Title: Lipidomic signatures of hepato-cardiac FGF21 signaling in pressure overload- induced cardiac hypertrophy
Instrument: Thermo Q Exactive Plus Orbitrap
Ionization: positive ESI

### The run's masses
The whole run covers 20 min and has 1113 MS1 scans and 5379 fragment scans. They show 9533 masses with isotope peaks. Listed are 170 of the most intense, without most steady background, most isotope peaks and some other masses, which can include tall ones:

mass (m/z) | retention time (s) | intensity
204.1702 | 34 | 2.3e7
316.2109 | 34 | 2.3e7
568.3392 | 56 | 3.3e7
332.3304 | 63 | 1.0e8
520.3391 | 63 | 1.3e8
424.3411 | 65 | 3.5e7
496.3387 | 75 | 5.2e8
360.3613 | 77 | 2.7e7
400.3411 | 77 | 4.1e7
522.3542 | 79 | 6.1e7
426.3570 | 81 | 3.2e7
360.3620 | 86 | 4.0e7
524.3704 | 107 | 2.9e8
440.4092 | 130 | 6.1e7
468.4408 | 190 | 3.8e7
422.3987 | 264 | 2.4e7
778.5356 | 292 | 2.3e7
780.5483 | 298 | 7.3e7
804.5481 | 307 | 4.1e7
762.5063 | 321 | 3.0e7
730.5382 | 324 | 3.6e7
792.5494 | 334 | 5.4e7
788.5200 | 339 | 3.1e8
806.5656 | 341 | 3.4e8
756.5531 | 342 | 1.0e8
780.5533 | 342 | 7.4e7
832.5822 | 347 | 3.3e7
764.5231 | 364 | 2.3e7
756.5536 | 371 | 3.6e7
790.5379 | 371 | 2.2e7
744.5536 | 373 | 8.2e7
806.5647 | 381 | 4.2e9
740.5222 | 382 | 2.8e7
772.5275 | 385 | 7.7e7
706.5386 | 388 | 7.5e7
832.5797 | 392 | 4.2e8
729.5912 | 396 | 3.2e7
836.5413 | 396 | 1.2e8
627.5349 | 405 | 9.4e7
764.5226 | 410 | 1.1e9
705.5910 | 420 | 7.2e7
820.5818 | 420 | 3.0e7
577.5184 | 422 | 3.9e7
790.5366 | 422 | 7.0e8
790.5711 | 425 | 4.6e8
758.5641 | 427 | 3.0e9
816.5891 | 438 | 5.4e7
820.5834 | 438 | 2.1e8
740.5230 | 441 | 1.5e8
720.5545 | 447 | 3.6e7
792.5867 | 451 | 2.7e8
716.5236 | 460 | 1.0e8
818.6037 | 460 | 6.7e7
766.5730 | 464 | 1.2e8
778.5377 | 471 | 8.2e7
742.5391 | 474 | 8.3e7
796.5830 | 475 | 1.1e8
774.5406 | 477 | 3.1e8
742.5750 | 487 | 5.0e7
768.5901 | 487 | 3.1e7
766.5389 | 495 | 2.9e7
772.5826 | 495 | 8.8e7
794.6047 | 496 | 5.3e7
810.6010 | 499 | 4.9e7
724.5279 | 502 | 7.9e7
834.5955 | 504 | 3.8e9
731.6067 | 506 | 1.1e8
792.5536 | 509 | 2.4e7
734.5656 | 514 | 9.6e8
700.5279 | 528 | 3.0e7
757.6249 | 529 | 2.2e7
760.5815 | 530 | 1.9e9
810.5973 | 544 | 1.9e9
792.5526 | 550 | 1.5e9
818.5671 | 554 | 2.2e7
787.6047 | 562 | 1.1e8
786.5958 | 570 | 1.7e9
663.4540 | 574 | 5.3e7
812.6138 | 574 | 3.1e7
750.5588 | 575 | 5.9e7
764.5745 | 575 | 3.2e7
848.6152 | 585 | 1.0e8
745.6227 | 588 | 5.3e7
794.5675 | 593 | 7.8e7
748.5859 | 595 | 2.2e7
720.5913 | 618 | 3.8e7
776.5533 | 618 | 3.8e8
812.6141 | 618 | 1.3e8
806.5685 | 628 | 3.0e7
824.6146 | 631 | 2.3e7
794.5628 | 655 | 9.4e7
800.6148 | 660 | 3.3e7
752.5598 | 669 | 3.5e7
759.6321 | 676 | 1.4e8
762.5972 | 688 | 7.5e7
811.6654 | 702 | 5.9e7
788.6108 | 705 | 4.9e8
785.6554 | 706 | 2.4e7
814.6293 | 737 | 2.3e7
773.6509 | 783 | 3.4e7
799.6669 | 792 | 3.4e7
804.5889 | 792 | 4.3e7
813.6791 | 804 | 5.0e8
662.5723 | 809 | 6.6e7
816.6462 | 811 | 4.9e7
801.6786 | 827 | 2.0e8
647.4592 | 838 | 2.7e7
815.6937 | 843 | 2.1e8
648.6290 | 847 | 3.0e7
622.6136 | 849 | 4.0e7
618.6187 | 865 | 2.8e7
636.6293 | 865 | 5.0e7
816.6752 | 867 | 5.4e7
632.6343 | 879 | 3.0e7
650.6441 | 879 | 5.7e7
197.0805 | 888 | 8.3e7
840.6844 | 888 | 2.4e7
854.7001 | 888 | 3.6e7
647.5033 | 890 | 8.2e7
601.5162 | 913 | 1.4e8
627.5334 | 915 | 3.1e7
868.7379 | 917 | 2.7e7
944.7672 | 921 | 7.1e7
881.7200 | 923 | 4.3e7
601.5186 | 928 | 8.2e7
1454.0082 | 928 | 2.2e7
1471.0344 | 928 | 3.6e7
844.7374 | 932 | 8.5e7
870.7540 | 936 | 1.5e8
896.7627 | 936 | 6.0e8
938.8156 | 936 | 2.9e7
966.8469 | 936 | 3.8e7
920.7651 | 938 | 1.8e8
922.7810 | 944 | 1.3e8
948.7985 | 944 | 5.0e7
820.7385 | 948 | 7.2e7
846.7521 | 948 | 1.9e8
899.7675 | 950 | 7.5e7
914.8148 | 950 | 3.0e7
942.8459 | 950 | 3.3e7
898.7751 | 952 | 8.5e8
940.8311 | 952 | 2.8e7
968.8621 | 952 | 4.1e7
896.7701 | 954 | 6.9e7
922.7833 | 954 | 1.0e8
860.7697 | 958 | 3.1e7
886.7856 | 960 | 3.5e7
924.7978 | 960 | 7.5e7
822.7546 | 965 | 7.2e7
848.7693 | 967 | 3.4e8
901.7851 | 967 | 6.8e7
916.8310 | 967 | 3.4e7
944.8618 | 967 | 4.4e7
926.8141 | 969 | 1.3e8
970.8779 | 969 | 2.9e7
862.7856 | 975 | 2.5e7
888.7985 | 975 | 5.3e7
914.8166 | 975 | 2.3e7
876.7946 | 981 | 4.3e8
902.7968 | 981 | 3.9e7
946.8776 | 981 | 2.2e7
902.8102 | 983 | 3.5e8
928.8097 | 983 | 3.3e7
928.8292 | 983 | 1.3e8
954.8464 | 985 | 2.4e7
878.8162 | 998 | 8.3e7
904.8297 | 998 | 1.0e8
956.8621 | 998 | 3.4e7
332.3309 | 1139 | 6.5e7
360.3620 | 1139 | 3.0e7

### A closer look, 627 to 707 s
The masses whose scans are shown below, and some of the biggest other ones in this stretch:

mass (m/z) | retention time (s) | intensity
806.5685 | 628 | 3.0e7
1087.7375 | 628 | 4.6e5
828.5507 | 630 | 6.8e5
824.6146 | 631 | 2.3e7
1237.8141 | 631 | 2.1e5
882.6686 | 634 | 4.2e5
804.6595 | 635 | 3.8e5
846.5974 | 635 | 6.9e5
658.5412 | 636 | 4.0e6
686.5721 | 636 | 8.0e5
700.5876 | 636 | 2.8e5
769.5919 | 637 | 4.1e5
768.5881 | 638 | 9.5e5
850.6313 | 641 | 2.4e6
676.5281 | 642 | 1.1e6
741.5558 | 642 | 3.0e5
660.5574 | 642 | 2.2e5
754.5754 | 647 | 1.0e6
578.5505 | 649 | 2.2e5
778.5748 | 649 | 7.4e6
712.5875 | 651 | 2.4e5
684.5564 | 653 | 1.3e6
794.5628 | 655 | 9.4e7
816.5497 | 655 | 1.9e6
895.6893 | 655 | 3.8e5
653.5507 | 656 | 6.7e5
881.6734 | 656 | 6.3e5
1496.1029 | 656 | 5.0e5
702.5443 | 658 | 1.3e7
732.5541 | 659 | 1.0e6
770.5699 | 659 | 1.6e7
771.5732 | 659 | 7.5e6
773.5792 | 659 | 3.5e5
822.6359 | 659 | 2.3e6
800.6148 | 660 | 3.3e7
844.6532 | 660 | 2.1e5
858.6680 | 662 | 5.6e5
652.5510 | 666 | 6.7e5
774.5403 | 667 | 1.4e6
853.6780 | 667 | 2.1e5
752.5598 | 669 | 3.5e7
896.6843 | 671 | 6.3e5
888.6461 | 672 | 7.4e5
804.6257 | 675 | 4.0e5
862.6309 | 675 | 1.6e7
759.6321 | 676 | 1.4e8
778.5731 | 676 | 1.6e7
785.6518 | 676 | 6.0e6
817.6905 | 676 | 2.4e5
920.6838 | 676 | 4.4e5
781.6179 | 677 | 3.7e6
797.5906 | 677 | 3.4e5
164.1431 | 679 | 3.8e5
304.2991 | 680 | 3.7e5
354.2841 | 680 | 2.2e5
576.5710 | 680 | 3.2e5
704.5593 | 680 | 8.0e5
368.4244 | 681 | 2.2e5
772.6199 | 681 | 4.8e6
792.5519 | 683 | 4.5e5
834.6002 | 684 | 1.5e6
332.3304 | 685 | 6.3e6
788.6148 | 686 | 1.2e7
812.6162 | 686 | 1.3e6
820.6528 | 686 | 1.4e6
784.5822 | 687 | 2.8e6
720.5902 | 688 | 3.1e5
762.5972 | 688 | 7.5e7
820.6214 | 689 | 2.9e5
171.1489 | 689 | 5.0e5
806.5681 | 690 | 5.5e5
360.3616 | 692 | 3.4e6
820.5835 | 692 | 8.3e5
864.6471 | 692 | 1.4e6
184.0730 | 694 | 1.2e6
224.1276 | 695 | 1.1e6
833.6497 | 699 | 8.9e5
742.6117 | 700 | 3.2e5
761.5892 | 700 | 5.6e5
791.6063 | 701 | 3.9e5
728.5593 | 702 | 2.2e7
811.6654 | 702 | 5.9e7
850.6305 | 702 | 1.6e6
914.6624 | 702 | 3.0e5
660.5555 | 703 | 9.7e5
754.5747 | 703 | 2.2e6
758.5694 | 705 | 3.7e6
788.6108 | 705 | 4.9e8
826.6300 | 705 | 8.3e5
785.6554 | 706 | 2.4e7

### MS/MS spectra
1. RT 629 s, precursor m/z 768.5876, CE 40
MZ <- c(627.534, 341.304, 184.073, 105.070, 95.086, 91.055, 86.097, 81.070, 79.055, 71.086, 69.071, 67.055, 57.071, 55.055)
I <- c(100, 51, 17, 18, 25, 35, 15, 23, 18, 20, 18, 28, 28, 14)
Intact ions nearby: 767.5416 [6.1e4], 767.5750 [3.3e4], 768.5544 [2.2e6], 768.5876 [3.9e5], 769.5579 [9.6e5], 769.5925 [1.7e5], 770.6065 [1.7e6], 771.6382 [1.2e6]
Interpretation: Best ion formula, uncertain: C44H83NO7P+. Another ion of the same compound would help confirm this. (p = 0.52) The spectrum may be mixed.

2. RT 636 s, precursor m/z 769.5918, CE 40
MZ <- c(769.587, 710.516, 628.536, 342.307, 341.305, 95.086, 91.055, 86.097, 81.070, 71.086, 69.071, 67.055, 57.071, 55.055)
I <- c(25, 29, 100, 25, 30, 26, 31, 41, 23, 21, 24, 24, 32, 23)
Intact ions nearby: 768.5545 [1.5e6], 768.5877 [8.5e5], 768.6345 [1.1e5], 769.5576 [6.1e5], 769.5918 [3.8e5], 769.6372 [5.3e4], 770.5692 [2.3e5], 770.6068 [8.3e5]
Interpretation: Fragments with one fitting formula: 95.086 C7H11+, 91.055 C7H7+, 86.097 C5H12N+, 69.071 C5H9+, 57.071 C4H9+. The spectrum may be mixed.

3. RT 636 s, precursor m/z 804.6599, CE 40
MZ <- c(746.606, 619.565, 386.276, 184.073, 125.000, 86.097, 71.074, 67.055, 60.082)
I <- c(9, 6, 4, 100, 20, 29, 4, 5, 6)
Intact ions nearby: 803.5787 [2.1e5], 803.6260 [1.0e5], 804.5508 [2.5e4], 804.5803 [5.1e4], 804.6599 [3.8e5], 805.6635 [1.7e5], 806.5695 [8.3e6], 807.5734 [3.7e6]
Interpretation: Fragments with one fitting formula: 86.097 C5H12N+, 60.082 C3H10N+.

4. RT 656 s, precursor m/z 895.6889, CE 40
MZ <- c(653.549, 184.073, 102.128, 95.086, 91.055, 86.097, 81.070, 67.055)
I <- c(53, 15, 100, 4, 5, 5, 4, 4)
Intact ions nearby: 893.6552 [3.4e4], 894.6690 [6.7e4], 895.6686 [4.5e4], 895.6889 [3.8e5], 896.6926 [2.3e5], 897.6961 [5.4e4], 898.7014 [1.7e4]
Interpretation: Fragments with one fitting formula: 102.128 C6H16N+, 91.055 C7H7+.

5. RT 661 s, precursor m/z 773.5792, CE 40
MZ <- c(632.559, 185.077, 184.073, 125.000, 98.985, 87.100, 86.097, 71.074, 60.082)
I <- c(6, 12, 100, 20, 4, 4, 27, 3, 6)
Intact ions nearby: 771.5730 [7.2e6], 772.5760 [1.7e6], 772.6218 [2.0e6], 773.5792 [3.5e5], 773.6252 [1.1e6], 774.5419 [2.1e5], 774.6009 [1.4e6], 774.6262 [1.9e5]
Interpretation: Ion formula C42H82N2O8P+; adduct and structure open. Another ion of the same compound would help confirm this. (p = 0.96)

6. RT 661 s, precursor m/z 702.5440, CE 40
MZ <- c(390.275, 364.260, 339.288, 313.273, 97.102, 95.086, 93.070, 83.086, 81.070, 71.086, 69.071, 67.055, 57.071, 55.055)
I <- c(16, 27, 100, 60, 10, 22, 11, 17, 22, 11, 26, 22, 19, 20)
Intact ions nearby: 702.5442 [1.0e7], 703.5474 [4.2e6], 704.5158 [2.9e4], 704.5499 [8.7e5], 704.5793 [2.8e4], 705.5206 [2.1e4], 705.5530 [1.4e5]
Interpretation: Fragment formulas: 364.260 C18H39NO4P+, 339.288 C21H39O3+, 313.273 C19H37O3+. Lipid PE O-34:2 (C39H76NO7P, [M+H]+); chains and positions are not fixed. (p = 0.94)

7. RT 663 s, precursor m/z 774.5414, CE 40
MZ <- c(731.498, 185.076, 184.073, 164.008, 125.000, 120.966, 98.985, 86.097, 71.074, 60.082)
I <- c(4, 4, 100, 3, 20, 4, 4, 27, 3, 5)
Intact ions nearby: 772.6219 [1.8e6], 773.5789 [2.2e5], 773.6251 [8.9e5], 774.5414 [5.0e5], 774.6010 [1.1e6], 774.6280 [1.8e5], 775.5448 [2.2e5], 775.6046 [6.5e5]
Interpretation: Ion formula C43H78NNaO7P+; adduct and structure open. (p = 0.92) Likely class: Glycerophospholipids. Another ion of the same compound would help confirm this.

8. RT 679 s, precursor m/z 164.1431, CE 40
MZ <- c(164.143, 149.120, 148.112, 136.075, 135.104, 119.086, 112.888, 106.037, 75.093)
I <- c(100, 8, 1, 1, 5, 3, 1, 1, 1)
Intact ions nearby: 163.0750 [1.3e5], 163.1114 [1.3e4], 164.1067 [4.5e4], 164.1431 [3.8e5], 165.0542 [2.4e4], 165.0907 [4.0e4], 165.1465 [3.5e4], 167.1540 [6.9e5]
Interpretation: Assigned ions: 148.112 C10H14N+, 119.086 C9H11+. Likely formula C11H17N ([M+H]+, ion C11H18N+). (p = 0.91)

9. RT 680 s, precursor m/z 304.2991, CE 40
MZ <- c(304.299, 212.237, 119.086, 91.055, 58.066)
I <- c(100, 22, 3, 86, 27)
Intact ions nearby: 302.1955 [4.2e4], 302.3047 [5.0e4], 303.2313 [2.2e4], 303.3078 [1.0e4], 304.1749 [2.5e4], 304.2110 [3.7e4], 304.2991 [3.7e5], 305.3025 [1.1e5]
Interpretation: [M]+ of C21H38N: Benzododecinium, CCCCCCCCCCCC[N+](C)(C)Cc1ccccc1, or an isomer much like it. (p = 0.97) Likely class: Benzene and substituted derivatives.

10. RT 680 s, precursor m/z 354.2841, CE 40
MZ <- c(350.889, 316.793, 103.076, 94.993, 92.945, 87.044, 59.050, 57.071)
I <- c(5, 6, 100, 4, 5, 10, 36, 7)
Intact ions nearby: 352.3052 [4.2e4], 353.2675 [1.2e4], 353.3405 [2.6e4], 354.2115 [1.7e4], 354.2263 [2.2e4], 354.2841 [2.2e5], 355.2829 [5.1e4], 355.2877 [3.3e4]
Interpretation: Fragment formulas: 103.076 C5H11O2+, 87.044 C4H7O2+, 59.050 C3H7O+, 57.071 C4H9+. Likely formula C17H36O6 ([M+NH4]+, ion C17H40NO6+). (p = 0.93). Likely class: Organooxygen compounds.
Chance of each structure for C17H36O6 [M+NH4]+: CCCCOCCOCCOCOCCOCCOCCCC, p=24% | none of these, p=76%

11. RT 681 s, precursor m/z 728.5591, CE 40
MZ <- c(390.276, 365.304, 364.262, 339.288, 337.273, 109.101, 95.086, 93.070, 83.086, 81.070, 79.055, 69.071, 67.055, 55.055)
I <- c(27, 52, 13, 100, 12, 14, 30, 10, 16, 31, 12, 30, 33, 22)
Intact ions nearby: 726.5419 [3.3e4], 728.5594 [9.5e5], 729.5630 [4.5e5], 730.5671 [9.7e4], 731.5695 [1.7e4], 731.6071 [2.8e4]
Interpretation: Level 3: related to PE O-38:3, with -C2H4 (-28.0313 Da). So [M+H]+ of C41H78NO7P. The formula is firmer than the structure.

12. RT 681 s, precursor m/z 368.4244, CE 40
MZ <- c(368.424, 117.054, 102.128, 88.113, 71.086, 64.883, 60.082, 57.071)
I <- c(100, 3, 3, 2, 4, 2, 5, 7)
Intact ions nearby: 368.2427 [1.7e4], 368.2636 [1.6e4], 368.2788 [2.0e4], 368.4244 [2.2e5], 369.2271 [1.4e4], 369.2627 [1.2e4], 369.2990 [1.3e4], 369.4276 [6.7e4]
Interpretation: Ion formula C25H54N+; adduct and structure open. (p = 0.96) Likely class: Organonitrogen compounds.

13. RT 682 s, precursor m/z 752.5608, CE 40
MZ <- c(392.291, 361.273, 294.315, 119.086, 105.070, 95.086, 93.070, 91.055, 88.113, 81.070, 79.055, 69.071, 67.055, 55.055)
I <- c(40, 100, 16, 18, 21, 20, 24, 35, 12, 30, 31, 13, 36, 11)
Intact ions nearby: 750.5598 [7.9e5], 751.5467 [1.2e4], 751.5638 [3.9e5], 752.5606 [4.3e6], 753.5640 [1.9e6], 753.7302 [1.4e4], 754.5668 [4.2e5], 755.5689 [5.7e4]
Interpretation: Fragment formulas: 361.273 C23H37O3+, 91.055 C7H7+, 79.055 C6H7+, 67.055 C5H7+. Ion formula C43H79NO7P+; adduct and structure open. (p = 0.98) Likely class: Glycerophospholipids.

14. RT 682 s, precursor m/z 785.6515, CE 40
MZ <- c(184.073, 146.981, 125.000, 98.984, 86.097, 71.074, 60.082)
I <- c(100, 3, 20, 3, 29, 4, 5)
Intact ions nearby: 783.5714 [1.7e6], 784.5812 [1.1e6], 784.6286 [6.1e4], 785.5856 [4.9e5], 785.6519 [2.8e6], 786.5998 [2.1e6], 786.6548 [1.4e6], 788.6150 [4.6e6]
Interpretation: Lipid SM 40:2;O2 (C45H89N2O6P, [M+H]+); chains and positions are not fixed. (p = 1.00)

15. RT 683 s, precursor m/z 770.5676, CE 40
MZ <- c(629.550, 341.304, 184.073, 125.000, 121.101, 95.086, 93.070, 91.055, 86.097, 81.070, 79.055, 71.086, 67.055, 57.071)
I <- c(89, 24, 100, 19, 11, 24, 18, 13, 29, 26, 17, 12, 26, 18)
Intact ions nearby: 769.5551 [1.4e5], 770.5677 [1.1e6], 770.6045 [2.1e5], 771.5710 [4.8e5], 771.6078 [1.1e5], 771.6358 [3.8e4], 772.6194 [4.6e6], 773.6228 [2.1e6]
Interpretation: Ion formula C43H81NO8P+; adduct and structure open. (p = 0.99) Likely class: Glycerophospholipids.

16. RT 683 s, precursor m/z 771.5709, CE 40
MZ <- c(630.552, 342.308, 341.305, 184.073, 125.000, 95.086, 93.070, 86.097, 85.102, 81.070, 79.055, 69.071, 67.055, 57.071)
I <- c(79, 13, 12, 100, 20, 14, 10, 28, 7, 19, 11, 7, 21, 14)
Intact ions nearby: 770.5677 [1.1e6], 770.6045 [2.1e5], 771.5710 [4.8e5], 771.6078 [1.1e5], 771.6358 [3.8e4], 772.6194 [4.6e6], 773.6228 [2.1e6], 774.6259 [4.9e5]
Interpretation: Neutral losses: C2H8NO4P to 630.552. Ion formula C43H81NO8P+; adduct and structure open. (p = 0.97) Likely class: Glycerophospholipids. The selected precursor is its M+1 isotope peak.

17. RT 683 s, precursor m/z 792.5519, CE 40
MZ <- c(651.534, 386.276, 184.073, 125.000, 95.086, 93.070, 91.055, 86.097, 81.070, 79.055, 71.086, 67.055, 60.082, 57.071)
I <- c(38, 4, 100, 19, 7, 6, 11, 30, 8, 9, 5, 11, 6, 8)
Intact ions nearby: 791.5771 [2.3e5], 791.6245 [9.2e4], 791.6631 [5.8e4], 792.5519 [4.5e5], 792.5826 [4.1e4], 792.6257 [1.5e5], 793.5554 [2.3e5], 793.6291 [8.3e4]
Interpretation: Ion formula C43H80NNaO8P+; adduct and structure open. (p = 0.95) Likely class: Glycerophospholipids. Another ion of the same compound would help confirm this.

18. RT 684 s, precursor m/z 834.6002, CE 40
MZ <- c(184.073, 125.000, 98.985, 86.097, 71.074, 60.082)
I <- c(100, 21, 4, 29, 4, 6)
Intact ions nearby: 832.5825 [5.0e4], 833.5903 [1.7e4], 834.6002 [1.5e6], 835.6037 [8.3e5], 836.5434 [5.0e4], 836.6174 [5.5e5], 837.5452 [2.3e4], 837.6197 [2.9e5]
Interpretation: Lipid PC 40:6 (C48H84NO8P, [M+H]+); chains and positions are not fixed. (p = 0.99)

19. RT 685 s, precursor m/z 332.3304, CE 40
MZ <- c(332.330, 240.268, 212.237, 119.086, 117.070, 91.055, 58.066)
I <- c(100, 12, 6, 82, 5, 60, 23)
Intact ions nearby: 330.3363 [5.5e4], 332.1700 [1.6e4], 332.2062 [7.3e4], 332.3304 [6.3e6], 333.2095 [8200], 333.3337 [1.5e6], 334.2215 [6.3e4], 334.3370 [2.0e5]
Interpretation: Best ion formula, uncertain: C23H42N+. (p = 0.79).
Chance of each structure for C23H42N [M]+: dodecyl-[(4-ethylphenyl)methyl]-dimethylazanium, CCCCCCCCCCCC[N+](C)(C)Cc1ccc(CC)cc1, p=27% | Benzyl-dimethyl-tetradecylammonium, CCCCCCCCCCCCCC[N+](C)(C)Cc1ccccc1, p=8% | dodecyl-dimethyl-(1-phenylpropan-2-yl)azanium, CCCCCCCCCCCC[N+](C)(C)C(C)Cc1ccccc1, p=6% | none of these, p=59%

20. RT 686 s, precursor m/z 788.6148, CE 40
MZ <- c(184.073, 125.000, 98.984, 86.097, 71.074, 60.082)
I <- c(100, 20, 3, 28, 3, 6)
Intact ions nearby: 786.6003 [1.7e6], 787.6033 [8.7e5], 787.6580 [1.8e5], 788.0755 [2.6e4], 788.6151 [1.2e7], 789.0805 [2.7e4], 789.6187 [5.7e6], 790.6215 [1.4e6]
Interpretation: Peaks explained: 125.000 C2H6O4P+, 86.097 C5H12N+, 60.082 C3H10N+. PC 36:1, C44H86NO8P, [M+H]+; phosphatidylcholine by its class-specific fragments.

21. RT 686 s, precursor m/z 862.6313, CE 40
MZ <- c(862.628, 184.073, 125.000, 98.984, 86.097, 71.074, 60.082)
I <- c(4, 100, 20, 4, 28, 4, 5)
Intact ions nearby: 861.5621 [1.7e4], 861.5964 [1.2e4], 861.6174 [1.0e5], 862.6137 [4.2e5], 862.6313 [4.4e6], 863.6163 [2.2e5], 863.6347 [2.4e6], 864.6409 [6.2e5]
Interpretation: Assigned product ions: 125.000 C2H6O4P+, 86.097 C5H12N+, 60.082 C3H10N+. Lipid: PC 42:6 (C50H88NO8P, [M+H]+).

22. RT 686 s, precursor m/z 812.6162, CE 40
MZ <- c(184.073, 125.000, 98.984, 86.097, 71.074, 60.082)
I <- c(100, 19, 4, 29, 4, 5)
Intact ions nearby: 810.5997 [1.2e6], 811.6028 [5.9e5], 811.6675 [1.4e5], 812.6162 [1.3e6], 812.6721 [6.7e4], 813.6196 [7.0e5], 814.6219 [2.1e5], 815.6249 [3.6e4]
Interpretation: Fragments: 125.000 C2H6O4P+, 98.984 H4O4P+, 86.097 C5H12N+, 60.082 C3H10N+. Level 3: PC 38:3 | C46H86NO8P | [M+H]+. Sum composition; the individual chains are not resolved.

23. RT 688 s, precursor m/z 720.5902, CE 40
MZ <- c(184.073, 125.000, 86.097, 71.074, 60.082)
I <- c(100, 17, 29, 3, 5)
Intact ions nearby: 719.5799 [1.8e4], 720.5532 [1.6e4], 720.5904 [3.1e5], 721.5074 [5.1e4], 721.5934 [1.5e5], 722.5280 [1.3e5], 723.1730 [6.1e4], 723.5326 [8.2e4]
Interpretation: Level 3: PC O-32:0 | C40H82NO7P | [M+H]+.

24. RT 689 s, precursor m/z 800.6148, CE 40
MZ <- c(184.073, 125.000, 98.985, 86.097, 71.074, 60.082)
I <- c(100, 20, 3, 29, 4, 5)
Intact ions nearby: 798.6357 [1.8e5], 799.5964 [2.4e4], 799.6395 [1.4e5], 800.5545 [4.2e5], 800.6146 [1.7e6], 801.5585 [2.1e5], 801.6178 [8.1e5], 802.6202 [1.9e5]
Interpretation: Assigned ions: 125.000 C2H6O4P+, 86.097 C5H12N+. Ion formula C45H87NO8P+; adduct and structure open. (p = 1.00) Likely class: Glycerophospholipids.

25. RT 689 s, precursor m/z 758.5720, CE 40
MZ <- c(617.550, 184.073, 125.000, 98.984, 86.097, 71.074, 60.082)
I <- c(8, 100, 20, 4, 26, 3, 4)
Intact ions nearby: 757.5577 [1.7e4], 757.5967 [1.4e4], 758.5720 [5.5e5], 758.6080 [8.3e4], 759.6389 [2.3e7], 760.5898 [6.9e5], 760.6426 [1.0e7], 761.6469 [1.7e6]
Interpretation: Ion formula C42H81NO8P+; adduct and structure open. (p = 1.00) Likely class: Glycerophospholipids.

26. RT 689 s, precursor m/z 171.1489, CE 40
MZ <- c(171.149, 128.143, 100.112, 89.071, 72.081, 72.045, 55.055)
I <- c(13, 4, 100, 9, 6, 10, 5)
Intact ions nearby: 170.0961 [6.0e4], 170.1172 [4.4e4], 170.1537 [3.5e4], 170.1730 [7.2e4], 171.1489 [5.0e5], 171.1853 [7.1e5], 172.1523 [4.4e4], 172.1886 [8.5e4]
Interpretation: Fragments: 100.112 C6H14N+, 89.071 C3H9N2O+, 72.081 C4H10N+, 72.045 C3H6NO+. Likely formula C9H18N2O ([M+H]+, ion C9H19N2O+). (p = 0.93).
Chance of each structure for C9H18N2O [M+H]+: 3-amino-N-cyclohexylpropanamide, NCCC(=O)NC1CCCCC1, p=4% | 1-Cyclohexyl-3-ethylurea, CCNC(=O)NC1CCCCC1, p=4% | 2-amino-N-cyclohexylpropanamide, CC(N)C(=O)NC1CCCCC1, p=3% | none of these, p=89%

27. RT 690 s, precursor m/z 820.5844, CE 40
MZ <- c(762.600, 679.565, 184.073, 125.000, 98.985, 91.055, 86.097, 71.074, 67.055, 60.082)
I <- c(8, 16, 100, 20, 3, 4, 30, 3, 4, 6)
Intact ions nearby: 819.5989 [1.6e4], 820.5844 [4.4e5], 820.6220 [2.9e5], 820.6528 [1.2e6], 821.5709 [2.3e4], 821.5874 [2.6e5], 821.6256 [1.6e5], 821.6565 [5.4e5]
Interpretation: Peaks explained: 125.000 C2H6O4P+, 91.055 C7H7+, 86.097 C5H12N+, 60.082 C3H10N+. Ion formula C47H83NO8P+; adduct and structure open. (p = 0.99) Likely class: Glycerophospholipids.

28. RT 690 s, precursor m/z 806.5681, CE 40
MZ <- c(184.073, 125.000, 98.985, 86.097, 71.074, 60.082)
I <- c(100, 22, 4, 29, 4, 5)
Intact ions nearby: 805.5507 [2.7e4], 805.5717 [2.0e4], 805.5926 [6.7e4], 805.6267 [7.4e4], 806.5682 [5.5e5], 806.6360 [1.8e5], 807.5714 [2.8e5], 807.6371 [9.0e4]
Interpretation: Lipid PC 38:6 (C46H80NO8P, [M+H]+); chains and positions are not fixed. (p = 0.99)

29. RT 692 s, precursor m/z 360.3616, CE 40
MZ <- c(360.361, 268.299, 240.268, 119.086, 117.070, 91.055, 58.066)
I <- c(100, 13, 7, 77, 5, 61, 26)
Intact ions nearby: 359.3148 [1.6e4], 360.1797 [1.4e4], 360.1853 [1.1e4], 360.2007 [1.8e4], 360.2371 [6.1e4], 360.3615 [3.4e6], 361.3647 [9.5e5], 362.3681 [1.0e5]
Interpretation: Likely formula C25H46N ([M]+, ion C25H46N+). (p = 0.97). Likely class: Benzene and substituted derivatives.
Chance of each structure for C25H46N [M]+: (4-ethylphenyl)methyl-dimethyl-tetradecylazanium, CCCCCCCCCCCCCC[N+](C)(C)Cc1ccc(CC)cc1, p=49% | Cetalkonium, CCCCCCCCCCCCCCCC[N+](C)(C)Cc1ccccc1, p=13% | none of these, p=38%

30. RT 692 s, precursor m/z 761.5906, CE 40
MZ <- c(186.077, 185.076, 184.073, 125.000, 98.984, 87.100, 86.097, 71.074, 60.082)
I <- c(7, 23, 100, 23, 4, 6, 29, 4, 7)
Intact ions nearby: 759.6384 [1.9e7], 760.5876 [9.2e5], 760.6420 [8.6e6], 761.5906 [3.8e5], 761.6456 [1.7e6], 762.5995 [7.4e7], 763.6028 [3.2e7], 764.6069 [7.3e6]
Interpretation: Best ion formula, uncertain: C42H83NO8P+. The selected precursor is its M+1 isotope peak. (p = 0.79) The spectrum may be mixed.

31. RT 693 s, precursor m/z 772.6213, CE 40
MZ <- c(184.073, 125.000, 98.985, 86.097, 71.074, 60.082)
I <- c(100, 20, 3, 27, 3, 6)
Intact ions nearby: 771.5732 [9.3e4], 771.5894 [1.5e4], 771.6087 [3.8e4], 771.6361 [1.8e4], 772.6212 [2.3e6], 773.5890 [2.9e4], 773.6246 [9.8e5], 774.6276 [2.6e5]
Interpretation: [M+H]+ of PC O-36:2, C44H86NO7P (rule-based lipid annotation).

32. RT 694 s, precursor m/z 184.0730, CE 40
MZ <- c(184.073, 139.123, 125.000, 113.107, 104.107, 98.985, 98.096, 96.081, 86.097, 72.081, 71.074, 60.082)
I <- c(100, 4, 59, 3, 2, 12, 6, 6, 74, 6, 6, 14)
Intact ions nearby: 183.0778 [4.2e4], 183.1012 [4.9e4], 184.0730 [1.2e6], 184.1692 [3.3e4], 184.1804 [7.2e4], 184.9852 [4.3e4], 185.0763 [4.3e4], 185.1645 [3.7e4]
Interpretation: Assigned product ions: 125.000 C2H6O4P+, 98.985 H4O4P+, 86.097 C5H12N+, 60.082 C3H10N+. Ion formula C5H15NO4P+; adduct and structure open. Possibly formed in the source. (p = 1.00)

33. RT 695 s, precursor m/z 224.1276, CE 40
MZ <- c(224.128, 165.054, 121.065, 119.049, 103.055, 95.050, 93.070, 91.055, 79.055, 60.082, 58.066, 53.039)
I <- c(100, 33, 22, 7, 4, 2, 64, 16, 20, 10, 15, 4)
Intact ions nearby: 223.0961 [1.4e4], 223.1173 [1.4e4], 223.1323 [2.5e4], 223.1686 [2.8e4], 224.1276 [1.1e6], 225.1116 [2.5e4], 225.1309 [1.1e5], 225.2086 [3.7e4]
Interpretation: Ion formula C12H18NO3+; adduct and structure open. (p = 1.00).
Chance of each structure for C12H18NO3 [M]+: tyrosine betaine, C[N+](C)(C)C(Cc1ccc(O)cc1)C(=O)O, p=10% | C[N+](C)(C)CC(OC(=O)O)c1ccccc1 (in silico), p=5% | none of these, p=85%

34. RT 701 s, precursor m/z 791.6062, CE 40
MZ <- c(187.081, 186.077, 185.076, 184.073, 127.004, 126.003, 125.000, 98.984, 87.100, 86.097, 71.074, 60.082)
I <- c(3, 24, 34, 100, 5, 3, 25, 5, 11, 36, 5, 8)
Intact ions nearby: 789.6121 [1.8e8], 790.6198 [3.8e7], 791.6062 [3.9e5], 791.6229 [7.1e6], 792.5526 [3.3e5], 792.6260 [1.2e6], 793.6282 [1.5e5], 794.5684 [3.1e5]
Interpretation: Fragments with one fitting formula: 86.097 C5H12N+, 60.082 C3H10N+. The spectrum may be mixed.

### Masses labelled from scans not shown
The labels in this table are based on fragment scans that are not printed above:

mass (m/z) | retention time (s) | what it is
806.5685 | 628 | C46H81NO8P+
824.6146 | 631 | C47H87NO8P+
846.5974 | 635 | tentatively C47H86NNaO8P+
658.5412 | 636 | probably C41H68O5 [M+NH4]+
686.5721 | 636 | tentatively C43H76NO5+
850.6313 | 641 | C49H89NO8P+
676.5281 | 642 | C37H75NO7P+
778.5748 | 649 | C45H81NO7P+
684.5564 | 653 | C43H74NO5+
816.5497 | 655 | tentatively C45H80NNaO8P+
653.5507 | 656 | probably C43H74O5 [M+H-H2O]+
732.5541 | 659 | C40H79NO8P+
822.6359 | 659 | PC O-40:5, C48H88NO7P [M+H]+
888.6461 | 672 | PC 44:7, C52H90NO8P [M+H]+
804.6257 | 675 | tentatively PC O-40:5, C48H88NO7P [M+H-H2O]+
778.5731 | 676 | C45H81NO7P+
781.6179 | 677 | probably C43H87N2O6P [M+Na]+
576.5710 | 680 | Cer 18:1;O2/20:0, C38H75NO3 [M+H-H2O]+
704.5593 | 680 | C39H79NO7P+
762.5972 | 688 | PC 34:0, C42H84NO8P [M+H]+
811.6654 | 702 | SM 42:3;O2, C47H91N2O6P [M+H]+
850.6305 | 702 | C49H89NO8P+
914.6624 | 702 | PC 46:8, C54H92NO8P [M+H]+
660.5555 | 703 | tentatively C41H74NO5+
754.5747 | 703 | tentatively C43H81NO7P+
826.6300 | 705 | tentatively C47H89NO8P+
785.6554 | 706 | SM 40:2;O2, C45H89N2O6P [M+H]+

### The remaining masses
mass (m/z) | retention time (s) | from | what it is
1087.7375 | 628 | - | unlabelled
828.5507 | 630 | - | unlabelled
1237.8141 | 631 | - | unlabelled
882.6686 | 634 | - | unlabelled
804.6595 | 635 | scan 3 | unlabelled
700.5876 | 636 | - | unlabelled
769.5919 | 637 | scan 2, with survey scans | probably an isotope peak of 768.5881
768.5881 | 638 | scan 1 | tentatively C44H83NO7P+ (the spectrum may be mixed)
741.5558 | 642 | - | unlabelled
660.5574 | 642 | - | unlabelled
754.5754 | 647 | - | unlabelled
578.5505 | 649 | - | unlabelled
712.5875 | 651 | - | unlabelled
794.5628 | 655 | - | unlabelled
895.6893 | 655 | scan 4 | unlabelled
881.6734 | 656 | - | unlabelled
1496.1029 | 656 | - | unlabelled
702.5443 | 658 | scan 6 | PE O-34:2, C39H76NO7P [M+H]+
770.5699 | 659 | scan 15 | C43H81NO8P+
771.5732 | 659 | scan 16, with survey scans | probably an isotope peak of 770.5699
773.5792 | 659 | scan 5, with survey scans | probably an isotope peak of 770.5699, and not the ion that its scan alone suggests
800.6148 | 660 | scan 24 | C45H87NO8P+
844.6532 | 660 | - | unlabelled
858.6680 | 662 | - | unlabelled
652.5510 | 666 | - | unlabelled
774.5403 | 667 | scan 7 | probably C43H78NNaO7P+
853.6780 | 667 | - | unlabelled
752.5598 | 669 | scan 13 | C43H79NO7P+
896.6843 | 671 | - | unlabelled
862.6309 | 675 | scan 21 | PC 42:6, C50H88NO8P [M+H]+
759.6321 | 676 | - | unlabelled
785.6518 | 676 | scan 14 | SM 40:2;O2, C45H89N2O6P [M+H]+
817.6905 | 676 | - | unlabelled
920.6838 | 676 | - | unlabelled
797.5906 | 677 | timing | probably [M+K]+ of the molecule that gives 781.6179 (C43H87N2O6P)
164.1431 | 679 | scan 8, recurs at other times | probably C11H17N [M+H]+ (perhaps background, or a peak's tail)
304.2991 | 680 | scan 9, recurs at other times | Benzododecinium or an isomer, C21H38N [M]+, usually a lab contaminant (perhaps background, or a peak's tail)
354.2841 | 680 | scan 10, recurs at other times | probably C17H36O6 [M+NH4]+ (perhaps background, or a peak's tail)
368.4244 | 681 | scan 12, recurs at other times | C25H54N+ (perhaps background, or a peak's tail)
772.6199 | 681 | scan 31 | PC O-36:2, C44H86NO7P [M+H]+
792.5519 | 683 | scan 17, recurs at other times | probably C43H80NNaO8P+ (perhaps background, or a peak's tail)
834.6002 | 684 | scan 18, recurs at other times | PC 40:6, C48H84NO8P [M+H]+ (perhaps background, or a peak's tail)
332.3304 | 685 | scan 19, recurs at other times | tentatively C23H42N+ (perhaps background, or a peak's tail)
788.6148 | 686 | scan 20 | PC 36:1, C44H86NO8P [M+H]+
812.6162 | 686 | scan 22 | PC 38:3, C46H86NO8P [M+H]+
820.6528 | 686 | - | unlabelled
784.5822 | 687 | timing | probably [M+Na]+ of the molecule that gives 762.5972 (PC 34:0)
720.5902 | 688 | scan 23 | PC O-32:0, C40H82NO7P [M+H]+
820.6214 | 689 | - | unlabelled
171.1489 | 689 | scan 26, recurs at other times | probably C9H18N2O [M+H]+ (perhaps background, or a peak's tail)
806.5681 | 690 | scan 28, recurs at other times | PC 38:6, C46H80NO8P [M+H]+ (perhaps background, or a peak's tail)
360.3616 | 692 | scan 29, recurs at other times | probably C25H46N [M]+ (perhaps background, or a peak's tail)
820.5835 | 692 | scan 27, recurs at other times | C47H83NO8P+ (perhaps background, or a peak's tail)
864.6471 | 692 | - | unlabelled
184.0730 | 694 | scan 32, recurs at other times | C5H15NO4P+ (perhaps background, or a peak's tail)
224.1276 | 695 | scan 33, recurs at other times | C12H18NO3+ (perhaps background, or a peak's tail)
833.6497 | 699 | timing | probably [M+Na]+ of the molecule that gives 811.6654 (SM 42:3;O2)
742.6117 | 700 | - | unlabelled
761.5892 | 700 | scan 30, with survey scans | probably an isotope peak of 760.5865
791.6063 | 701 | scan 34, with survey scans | probably an isotope peak of 788.6108
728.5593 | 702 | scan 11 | probably C41H78NO7P [M+H]+
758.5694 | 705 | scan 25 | C42H81NO8P+
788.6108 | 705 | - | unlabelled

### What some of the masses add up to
- At 677 s, 2 masses probably come from one molecule, C43H87N2O6P: 781.6179 [M+Na]+ and 797.5906 [M+K]+.
- At 688 s, 2 masses probably come from one molecule, PC 34:0 (C42H84NO8P): 762.5972 [M+H]+ and 784.5822 [M+Na]+.
- At 702 s, 2 masses probably come from one molecule, SM 42:3;O2 (C47H91N2O6P): 811.6654 [M+H]+ and 833.6497 [M+Na]+.